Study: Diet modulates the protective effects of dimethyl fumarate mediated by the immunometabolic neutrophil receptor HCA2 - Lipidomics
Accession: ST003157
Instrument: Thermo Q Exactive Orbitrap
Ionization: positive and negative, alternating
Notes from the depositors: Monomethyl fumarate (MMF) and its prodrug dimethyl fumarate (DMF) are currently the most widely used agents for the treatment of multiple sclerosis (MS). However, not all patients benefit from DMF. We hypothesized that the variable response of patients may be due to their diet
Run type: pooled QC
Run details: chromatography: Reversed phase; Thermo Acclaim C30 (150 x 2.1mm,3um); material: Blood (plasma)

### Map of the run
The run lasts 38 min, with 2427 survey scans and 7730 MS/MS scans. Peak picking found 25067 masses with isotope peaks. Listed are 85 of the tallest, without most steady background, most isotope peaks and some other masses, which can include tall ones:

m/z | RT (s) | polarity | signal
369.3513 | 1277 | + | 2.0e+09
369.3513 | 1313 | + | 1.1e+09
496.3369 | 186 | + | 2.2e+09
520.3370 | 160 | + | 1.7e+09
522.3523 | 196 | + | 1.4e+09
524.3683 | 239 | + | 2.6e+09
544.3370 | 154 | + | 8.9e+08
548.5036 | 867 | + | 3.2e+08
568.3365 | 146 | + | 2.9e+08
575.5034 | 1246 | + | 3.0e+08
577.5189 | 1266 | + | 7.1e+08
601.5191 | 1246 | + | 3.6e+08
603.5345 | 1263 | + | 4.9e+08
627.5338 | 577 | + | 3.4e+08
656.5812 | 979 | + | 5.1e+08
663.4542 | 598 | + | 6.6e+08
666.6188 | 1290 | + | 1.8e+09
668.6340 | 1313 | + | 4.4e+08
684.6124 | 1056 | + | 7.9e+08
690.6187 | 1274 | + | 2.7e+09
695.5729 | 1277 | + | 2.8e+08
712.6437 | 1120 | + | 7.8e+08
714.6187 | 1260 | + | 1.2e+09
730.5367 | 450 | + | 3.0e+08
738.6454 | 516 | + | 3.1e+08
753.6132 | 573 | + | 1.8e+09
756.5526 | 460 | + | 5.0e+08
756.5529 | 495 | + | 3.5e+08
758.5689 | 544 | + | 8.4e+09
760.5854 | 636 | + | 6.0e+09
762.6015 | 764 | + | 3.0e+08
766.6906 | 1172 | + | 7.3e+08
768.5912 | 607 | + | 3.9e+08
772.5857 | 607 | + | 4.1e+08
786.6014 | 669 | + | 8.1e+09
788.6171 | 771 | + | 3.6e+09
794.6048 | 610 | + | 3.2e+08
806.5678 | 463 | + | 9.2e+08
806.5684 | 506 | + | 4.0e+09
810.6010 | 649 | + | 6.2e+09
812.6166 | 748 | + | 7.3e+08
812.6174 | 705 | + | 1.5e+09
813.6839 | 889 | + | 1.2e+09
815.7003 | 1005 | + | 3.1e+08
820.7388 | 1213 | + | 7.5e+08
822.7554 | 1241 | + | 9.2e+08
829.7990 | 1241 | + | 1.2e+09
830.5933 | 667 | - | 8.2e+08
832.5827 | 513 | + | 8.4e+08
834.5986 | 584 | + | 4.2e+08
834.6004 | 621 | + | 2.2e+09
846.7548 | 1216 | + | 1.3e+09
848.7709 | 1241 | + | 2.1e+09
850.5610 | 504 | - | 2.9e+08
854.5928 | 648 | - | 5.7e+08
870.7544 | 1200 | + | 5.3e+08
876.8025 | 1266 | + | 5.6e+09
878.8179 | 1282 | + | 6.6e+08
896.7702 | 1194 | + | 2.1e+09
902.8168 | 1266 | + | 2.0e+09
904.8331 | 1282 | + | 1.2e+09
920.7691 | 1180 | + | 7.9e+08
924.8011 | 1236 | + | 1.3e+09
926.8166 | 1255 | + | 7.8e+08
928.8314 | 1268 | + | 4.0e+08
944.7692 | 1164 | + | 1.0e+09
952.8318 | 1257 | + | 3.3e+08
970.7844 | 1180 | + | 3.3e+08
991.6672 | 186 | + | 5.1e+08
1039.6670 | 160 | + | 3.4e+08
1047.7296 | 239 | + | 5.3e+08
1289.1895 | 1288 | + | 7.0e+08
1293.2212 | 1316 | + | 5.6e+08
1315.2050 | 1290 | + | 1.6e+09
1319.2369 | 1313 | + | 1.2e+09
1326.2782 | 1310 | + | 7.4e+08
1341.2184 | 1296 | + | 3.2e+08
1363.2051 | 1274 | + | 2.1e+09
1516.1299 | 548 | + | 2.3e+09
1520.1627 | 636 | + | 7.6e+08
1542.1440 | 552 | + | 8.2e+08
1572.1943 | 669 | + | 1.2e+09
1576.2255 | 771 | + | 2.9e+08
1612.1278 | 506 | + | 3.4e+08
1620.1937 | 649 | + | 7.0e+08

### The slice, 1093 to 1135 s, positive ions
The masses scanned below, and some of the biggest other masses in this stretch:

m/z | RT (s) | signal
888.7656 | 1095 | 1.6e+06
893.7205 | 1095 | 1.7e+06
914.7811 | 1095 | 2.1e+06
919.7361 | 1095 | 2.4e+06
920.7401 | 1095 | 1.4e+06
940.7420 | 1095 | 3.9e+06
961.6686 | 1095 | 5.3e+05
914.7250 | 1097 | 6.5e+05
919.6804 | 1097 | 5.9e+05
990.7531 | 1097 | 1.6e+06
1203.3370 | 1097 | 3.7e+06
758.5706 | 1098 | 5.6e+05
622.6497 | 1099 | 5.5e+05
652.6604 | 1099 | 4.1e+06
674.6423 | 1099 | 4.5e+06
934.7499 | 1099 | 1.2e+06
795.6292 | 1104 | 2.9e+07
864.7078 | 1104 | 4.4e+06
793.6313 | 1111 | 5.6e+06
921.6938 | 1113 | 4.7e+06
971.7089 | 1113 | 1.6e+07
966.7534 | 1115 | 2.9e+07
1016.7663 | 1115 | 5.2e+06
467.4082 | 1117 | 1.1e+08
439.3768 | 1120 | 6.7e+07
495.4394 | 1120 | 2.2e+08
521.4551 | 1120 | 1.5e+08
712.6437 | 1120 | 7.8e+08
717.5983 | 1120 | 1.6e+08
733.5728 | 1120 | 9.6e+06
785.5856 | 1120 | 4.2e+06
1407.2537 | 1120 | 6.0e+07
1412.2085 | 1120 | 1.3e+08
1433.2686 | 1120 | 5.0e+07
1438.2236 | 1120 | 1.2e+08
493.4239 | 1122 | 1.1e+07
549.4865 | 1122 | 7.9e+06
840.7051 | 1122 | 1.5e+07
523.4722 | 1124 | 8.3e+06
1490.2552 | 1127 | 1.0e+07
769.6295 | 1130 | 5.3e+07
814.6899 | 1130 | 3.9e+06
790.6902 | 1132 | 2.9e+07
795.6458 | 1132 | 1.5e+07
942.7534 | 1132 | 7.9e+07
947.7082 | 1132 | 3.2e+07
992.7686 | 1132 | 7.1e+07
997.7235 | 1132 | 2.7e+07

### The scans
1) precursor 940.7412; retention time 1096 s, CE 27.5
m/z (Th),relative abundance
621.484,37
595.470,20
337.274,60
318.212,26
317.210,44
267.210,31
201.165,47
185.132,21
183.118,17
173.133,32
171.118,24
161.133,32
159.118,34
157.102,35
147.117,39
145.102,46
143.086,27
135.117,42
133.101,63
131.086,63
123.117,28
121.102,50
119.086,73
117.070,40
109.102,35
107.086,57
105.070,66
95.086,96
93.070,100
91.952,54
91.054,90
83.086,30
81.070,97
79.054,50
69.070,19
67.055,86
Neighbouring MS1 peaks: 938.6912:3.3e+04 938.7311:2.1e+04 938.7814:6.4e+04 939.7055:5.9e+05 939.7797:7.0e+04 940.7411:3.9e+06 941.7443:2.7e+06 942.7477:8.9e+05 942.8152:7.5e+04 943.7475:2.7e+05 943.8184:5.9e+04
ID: Ion formula probably C61H98NO6+.
Assigned peaks: 67.055 C5H7+ | 69.070 C5H9+ | 79.054 C6H7+ | 81.070 C6H9+ | 83.086 C6H11+ | 91.054 C7H7+ | 93.070 C7H9+ | 95.086 C7H11+ | 105.070 C8H9+ | 107.086 C8H11+ | 109.102 C8H13+ | 117.070 C9H9+ | 119.086 C9H11+ | 121.102 C9H13+ | 123.117 C9H15+ | 131.086 C10H11+ | 133.101 C10H13+ | 135.117 C10H15+ | 143.086 C11H11+ | 145.102 C11H13+ | 147.117 C11H15+ | 157.102 C12H13+ | 159.118 C12H15+ | 161.133 C12H17+ | 171.118 C13H15+ | 173.133 C13H17+ | 183.118 C14H15+ | 185.132 C14H17+ | 201.165 C15H21+ | 267.210 C20H27+ | 317.210 C20H29O3+ | 337.274 C21H37O3+ | 595.470 C39H63O4+

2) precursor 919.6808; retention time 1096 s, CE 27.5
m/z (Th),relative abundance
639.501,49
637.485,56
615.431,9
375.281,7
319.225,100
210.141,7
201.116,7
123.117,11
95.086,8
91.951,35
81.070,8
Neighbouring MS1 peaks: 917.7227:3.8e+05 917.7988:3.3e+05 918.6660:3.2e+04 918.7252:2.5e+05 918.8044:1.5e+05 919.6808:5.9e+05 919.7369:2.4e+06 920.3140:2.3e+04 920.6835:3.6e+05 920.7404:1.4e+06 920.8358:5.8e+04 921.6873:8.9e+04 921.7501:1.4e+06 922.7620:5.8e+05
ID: Ion formula probably C59H92NaO6+. The spectrum may be mixed.
Assigned peaks: 81.070 C6H9+ | 95.086 C7H11+ | 123.117 C9H15+ | 319.225 C18H32NaO3+

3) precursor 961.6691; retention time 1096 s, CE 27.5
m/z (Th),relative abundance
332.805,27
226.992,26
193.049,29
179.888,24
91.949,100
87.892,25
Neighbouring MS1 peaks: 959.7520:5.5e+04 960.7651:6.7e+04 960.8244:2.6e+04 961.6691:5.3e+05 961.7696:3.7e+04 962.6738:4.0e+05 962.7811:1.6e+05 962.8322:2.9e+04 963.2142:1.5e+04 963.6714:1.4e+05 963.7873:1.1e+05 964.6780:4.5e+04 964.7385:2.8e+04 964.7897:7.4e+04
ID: Ion formula probably C61H94KO6+. This ion alone may not settle the call. Much of the strong signal is not assigned to this ion.

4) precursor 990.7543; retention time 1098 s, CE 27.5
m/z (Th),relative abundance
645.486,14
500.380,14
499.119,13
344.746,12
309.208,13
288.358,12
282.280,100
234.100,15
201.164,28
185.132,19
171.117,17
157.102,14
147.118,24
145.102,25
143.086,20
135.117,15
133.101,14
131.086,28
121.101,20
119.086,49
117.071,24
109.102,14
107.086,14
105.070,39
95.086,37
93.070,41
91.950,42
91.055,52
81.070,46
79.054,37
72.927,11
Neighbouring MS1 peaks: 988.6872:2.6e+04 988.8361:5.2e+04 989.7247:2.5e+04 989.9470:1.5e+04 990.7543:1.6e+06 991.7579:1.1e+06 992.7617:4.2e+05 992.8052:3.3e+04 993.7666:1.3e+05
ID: Ion formula probably C65H100NO6+.
Assigned peaks: 79.054 C6H7+ | 81.070 C6H9+ | 91.055 C7H7+ | 93.070 C7H9+ | 95.086 C7H11+ | 105.070 C8H9+ | 107.086 C8H11+ | 109.102 C8H13+ | 117.071 C9H9+ | 119.086 C9H11+ | 121.101 C9H13+ | 131.086 C10H11+ | 133.101 C10H13+ | 135.117 C10H15+ | 143.086 C11H11+ | 145.102 C11H13+ | 147.118 C11H15+ | 157.102 C12H13+ | 171.117 C13H15+ | 185.132 C14H17+ | 201.164 C15H21+ | 234.100 C9H16NO6+ | 282.280 C18H36NO+ | 309.208 C18H29O4+ | 645.486 C43H65O4+

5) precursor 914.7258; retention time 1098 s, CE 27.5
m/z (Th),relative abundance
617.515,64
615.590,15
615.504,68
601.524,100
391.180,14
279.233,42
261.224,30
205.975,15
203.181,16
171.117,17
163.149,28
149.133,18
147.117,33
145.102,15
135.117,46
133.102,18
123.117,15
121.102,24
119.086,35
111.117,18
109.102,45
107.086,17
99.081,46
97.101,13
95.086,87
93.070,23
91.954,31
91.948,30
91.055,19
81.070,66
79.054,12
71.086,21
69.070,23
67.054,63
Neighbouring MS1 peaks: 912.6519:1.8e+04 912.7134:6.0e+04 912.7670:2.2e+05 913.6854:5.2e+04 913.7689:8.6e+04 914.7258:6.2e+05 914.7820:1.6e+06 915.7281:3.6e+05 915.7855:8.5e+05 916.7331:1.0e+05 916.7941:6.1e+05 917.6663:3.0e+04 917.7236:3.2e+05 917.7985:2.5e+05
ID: Ion formula C59H96NO6+; adduct and structure open. This scan alone may not settle the call. The spectrum may be mixed.
Assigned peaks: 67.054 C5H7+ | 69.070 C5H9+ | 71.086 C5H11+ | 79.054 C6H7+ | 81.070 C6H9+ | 91.055 C7H7+ | 93.070 C7H9+ | 95.086 C7H11+ | 97.101 C7H13+ | 99.081 C6H11O+ | 107.086 C8H11+ | 109.102 C8H13+ | 111.117 C8H15+ | 119.086 C9H11+ | 121.102 C9H13+ | 123.117 C9H15+ | 133.102 C10H13+ | 135.117 C10H15+ | 145.102 C11H13+ | 147.117 C11H15+ | 149.133 C11H17+ | 163.149 C12H19+ | 171.117 C13H15+ | 203.181 C15H23+ | 261.224 C18H29O+ | 279.233 C18H31O2+ | 617.515 C39H69O5+

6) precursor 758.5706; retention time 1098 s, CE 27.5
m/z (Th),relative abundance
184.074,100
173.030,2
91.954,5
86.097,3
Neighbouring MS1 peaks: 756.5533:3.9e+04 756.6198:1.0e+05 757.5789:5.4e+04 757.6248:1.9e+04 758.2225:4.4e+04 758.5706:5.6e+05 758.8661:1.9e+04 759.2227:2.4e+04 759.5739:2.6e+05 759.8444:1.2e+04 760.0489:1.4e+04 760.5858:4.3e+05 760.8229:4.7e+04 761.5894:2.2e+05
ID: Ion C42H81NO8P+, likely [M+H]+ of C42H80NO8P; structure open.
Assigned peaks: 184.074 C5H15NO4P+

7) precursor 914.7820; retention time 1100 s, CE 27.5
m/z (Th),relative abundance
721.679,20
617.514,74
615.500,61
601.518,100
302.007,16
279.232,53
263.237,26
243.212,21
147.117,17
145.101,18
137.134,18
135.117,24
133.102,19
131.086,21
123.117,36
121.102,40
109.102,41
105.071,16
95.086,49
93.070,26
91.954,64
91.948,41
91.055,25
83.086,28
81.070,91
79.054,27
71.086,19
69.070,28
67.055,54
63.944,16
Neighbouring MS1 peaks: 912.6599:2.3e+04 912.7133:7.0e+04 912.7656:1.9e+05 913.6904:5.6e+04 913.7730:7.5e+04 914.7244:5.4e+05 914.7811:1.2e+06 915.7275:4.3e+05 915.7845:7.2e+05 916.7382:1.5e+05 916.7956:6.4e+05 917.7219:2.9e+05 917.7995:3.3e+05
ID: Ion C57H104NO7+, likely [M+NH4]+ of C57H100O7; structure open. This scan alone may not settle the call.
Assigned peaks: 67.055 C5H7+ | 69.070 C5H9+ | 71.086 C5H11+ | 79.054 C6H7+ | 81.070 C6H9+ | 83.086 C6H11+ | 91.055 C7H7+ | 93.070 C7H9+ | 95.086 C7H11+ | 105.071 C8H9+ | 109.102 C8H13+ | 121.102 C9H13+ | 123.117 C9H15+ | 131.086 C10H11+ | 133.102 C10H13+ | 135.117 C10H15+ | 145.101 C11H13+ | 147.117 C11H15+ | 243.212 C18H27+ | 263.237 C18H31O+ | 279.232 C18H31O2+ | 601.518 C39H69O4+ | 615.500 C39H67O5+ | 617.514 C39H69O5+

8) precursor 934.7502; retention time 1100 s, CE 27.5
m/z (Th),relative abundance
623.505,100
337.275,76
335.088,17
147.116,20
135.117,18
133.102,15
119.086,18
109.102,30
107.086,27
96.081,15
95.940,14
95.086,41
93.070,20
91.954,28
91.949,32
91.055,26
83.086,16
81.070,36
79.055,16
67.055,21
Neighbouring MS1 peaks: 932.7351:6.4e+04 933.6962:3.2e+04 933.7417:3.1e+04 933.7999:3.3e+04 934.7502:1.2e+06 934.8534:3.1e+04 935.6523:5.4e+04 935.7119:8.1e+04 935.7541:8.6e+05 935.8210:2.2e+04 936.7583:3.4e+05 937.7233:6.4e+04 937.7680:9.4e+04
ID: Ion formula probably C57H101NNaO7+. This ion alone may not settle the call.
Assigned peaks: 67.055 C5H7+ | 79.055 C6H7+ | 81.070 C6H9+ | 83.086 C6H11+ | 91.055 C7H7+ | 93.070 C7H9+ | 95.086 C7H11+ | 96.081 C6H10N+ | 107.086 C8H11+ | 109.102 C8H13+ | 119.086 C9H11+ | 133.102 C10H13+ | 135.117 C10H15+ | 147.116 C11H15+

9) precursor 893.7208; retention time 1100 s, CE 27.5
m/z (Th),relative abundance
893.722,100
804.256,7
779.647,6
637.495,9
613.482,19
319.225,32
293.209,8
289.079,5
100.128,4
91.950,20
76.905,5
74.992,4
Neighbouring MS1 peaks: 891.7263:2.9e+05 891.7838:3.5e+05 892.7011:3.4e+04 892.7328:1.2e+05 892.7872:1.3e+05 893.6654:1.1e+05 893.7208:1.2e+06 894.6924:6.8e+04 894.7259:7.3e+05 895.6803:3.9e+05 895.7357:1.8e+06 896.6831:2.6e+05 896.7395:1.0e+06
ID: Ion formula C55H98NaO7+; adduct and structure open. This scan alone may not settle the call.

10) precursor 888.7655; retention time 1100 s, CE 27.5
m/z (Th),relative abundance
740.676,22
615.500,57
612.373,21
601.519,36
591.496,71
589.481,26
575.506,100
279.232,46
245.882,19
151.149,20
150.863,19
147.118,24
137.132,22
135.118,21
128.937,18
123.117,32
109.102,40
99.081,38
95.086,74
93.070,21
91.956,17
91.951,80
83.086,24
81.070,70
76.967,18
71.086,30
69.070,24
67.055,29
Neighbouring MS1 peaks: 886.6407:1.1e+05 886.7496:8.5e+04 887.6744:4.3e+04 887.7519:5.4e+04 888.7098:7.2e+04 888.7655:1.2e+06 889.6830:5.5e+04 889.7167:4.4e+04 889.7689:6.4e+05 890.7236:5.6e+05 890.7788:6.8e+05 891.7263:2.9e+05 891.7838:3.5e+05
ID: Ion formula C55H102NO7+; adduct and structure open.
Assigned peaks: 67.055 C5H7+ | 69.070 C5H9+ | 71.086 C5H11+ | 81.070 C6H9+ | 83.086 C6H11+ | 93.070 C7H9+ | 95.086 C7H11+ | 99.081 C6H11O+ | 109.102 C8H13+ | 123.117 C9H15+ | 135.118 C10H15+ | 137.132 C10H17+ | 147.118 C11H15+ | 151.149 C11H19+ | 279.232 C18H31O2+ | 575.506 C37H67O4+ | 589.481 C37H65O5+ | 591.496 C37H67O5+ | 601.519 C39H69O4+ | 615.500 C39H67O5+

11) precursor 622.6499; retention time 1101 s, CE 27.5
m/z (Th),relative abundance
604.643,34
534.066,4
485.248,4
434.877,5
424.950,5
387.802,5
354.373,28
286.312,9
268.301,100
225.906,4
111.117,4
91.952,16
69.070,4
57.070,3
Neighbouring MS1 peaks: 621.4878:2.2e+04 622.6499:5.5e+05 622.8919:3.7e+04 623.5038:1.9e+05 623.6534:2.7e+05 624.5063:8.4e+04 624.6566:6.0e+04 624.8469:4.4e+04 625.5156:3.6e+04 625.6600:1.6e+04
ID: Ion C41H84NO2+, likely [M+H]+ of C41H83NO2; structure open.
Assigned peaks: 268.301 C18H38N+ | 286.312 C18H40NO+ | 354.373 C23H48NO+ | 604.643 C41H82NO+ (H2O lost)
Possible structures for C41H83NO2 [M+H]+ (probability): CCCCCCCCCCCCCCCCCCCCCCC(=O)NC(C)C(O)CCCCCCCCCCCCCCC (in silico): 19% | not listed: 81%

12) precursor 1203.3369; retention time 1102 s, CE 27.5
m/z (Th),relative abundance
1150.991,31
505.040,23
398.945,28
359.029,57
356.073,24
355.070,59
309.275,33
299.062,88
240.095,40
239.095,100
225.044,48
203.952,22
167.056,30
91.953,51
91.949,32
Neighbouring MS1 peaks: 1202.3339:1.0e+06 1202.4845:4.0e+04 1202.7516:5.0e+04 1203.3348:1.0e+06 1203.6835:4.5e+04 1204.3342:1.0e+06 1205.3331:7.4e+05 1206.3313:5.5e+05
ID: Likely siloxane background ion. This scan alone may not settle the call.

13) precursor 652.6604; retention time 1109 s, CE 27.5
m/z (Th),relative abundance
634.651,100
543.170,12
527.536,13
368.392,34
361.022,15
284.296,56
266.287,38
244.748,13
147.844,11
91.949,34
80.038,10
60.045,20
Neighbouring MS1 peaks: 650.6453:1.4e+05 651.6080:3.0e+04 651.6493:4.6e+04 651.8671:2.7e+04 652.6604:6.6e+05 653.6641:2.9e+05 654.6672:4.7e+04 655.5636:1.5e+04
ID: Ion C42H86NO3+, likely [M+H]+ of C42H85NO3; structure open.
Assigned peaks: 60.045 C2H6NO+ | 266.287 C18H36N+ | 284.296 C18H38NO+ | 368.392 C24H50NO+ | 634.651 C42H84NO2+ (H2O lost)

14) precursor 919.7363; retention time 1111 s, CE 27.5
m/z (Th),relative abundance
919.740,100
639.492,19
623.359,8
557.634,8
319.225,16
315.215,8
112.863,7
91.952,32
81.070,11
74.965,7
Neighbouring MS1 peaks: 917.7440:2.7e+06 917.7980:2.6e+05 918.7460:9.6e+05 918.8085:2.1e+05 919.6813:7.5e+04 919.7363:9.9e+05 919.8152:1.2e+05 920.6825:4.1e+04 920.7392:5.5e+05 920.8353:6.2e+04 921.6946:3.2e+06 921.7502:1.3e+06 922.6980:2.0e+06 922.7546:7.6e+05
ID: Comes out with scan 7, and together they fit one molecule, C57H100O7, as [M+NH4]+ there and [M+Na]+ here. That would make the ion C57H100NaO7+.

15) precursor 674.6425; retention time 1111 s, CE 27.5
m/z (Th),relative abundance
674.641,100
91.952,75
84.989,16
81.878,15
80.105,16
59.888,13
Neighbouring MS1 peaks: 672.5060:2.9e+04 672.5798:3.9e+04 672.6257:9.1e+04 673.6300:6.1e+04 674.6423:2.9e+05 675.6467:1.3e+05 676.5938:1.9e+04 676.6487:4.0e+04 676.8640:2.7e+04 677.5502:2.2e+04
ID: Comes out with scan 13, and the two masses fit one molecule, C42H85NO3, as [M+H]+ there and [M+Na]+ here. So this ion is probably C42H85NNaO3+.

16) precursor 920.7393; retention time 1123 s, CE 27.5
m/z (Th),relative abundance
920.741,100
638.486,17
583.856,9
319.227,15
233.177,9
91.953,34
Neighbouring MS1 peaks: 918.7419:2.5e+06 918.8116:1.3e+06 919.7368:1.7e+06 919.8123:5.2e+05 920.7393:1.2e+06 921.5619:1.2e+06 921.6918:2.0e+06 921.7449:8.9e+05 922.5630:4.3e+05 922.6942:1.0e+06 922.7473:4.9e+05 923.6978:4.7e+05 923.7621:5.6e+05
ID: Ion formula C57H100NaO7+; adduct and structure open. The selected precursor is its M+1 isotope peak.

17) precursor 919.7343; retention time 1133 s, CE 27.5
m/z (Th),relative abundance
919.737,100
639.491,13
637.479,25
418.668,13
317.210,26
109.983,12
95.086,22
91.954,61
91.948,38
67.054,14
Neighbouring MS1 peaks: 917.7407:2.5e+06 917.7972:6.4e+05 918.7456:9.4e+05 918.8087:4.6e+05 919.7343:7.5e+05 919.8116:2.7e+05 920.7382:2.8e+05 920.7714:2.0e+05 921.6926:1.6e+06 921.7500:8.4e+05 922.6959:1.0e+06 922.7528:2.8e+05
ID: This mass peaks at the same time as that of scan 7, and the two masses fit one molecule, C57H100O7, as [M+NH4]+ there and [M+Na]+ here. So this ion is probably C57H100NaO7+.

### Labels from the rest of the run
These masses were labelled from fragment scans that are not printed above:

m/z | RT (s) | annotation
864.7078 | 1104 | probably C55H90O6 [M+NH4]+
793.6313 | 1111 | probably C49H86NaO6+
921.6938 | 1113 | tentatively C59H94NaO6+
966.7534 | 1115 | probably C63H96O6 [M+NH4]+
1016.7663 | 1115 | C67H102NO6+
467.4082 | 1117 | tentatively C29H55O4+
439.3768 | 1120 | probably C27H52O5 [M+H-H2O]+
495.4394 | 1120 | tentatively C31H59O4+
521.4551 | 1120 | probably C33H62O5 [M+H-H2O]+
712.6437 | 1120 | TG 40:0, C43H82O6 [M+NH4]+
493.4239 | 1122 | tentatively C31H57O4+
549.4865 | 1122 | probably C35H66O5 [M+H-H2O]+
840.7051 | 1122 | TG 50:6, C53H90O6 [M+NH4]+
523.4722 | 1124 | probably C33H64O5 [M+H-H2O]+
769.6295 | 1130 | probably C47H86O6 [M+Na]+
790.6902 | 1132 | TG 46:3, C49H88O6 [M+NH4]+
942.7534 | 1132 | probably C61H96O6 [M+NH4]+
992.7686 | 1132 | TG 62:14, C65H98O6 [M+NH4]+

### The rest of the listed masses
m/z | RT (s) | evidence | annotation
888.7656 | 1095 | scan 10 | C55H102NO7+
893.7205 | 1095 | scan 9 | probably C55H98NaO7+
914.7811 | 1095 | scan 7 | probably C57H100O7 [M+NH4]+
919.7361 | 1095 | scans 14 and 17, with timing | probably [M+Na]+ of the molecule that gives 914.7811 (C57H100O7)
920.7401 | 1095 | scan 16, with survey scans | probably an isotope peak of 919.7361
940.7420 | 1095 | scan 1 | tentatively C61H98NO6+
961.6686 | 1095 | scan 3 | tentatively C61H94KO6+ (the spectrum may be mixed)
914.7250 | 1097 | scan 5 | probably C59H96NO6+ (the spectrum may be mixed)
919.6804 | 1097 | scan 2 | tentatively C59H92NaO6+ (the spectrum may be mixed)
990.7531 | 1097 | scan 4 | tentatively C65H100NO6+
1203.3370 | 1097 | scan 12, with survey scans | probably an isotope peak of 1202.3363
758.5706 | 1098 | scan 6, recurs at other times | probably C42H80NO8P [M+H]+ (perhaps background, or a peak's tail)
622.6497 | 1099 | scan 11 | probably C41H83NO2 [M+H]+
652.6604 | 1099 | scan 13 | probably C42H85NO3 [M+H]+
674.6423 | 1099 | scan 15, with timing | probably [M+Na]+ of the molecule that gives 652.6604 (C42H85NO3)
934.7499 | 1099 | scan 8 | tentatively C57H101NNaO7+
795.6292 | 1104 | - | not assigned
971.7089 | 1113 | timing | probably [M+Na]+ of the molecule that gives 966.7534 (C63H96O6)
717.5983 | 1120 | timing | probably [M+Na]+ of the molecule that gives 712.6437 (TG 40:0)
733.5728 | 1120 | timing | probably [M+K]+ of the molecule that gives 712.6437 (TG 40:0)
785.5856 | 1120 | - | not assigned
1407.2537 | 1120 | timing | probably [2M+NH4]+ of the molecule that gives 712.6437 (TG 40:0)
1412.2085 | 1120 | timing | probably [2M+Na]+ of the molecule that gives 712.6437 (TG 40:0)
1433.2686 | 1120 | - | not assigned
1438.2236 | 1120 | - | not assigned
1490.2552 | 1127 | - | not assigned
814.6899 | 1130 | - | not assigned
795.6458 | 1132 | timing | probably [M+Na]+ of the molecule that gives 790.6902 (TG 46:3)
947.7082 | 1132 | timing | probably [M+Na]+ of the molecule that gives 942.7534 (C61H96O6)
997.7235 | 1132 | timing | probably [M+Na]+ of the molecule that gives 992.7686 (TG 62:14)

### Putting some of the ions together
- At 1095 s, 2 masses probably come from one molecule, C57H100O7: 914.7811 [M+NH4]+ and 919.7361 [M+Na]+.
- At 1099 s, 2 masses probably come from one molecule, C42H85NO3: 652.6604 [M+H]+ and 674.6423 [M+Na]+.
- At 1115 s, 2 masses probably come from one molecule, C63H96O6: 966.7534 [M+NH4]+ and 971.7089 [M+Na]+.
- At 1120 s, 5 masses probably come from one molecule, TG 40:0 (C43H82O6): 712.6437 [M+NH4]+, 717.5983 [M+Na]+, 733.5728 [M+K]+, 1412.2085 [2M+Na]+ and 1407.2537 [2M+NH4]+.
- At 1132 s, 2 masses probably come from one molecule, TG 62:14 (C65H98O6): 992.7686 [M+NH4]+ and 997.7235 [M+Na]+.
- At 1132 s, 2 masses probably come from one molecule, TG 46:3 (C49H88O6): 790.6902 [M+NH4]+ and 795.6458 [M+Na]+.
- At 1132 s, 2 masses probably come from one molecule, C61H96O6: 942.7534 [M+NH4]+ and 947.7082 [M+Na]+.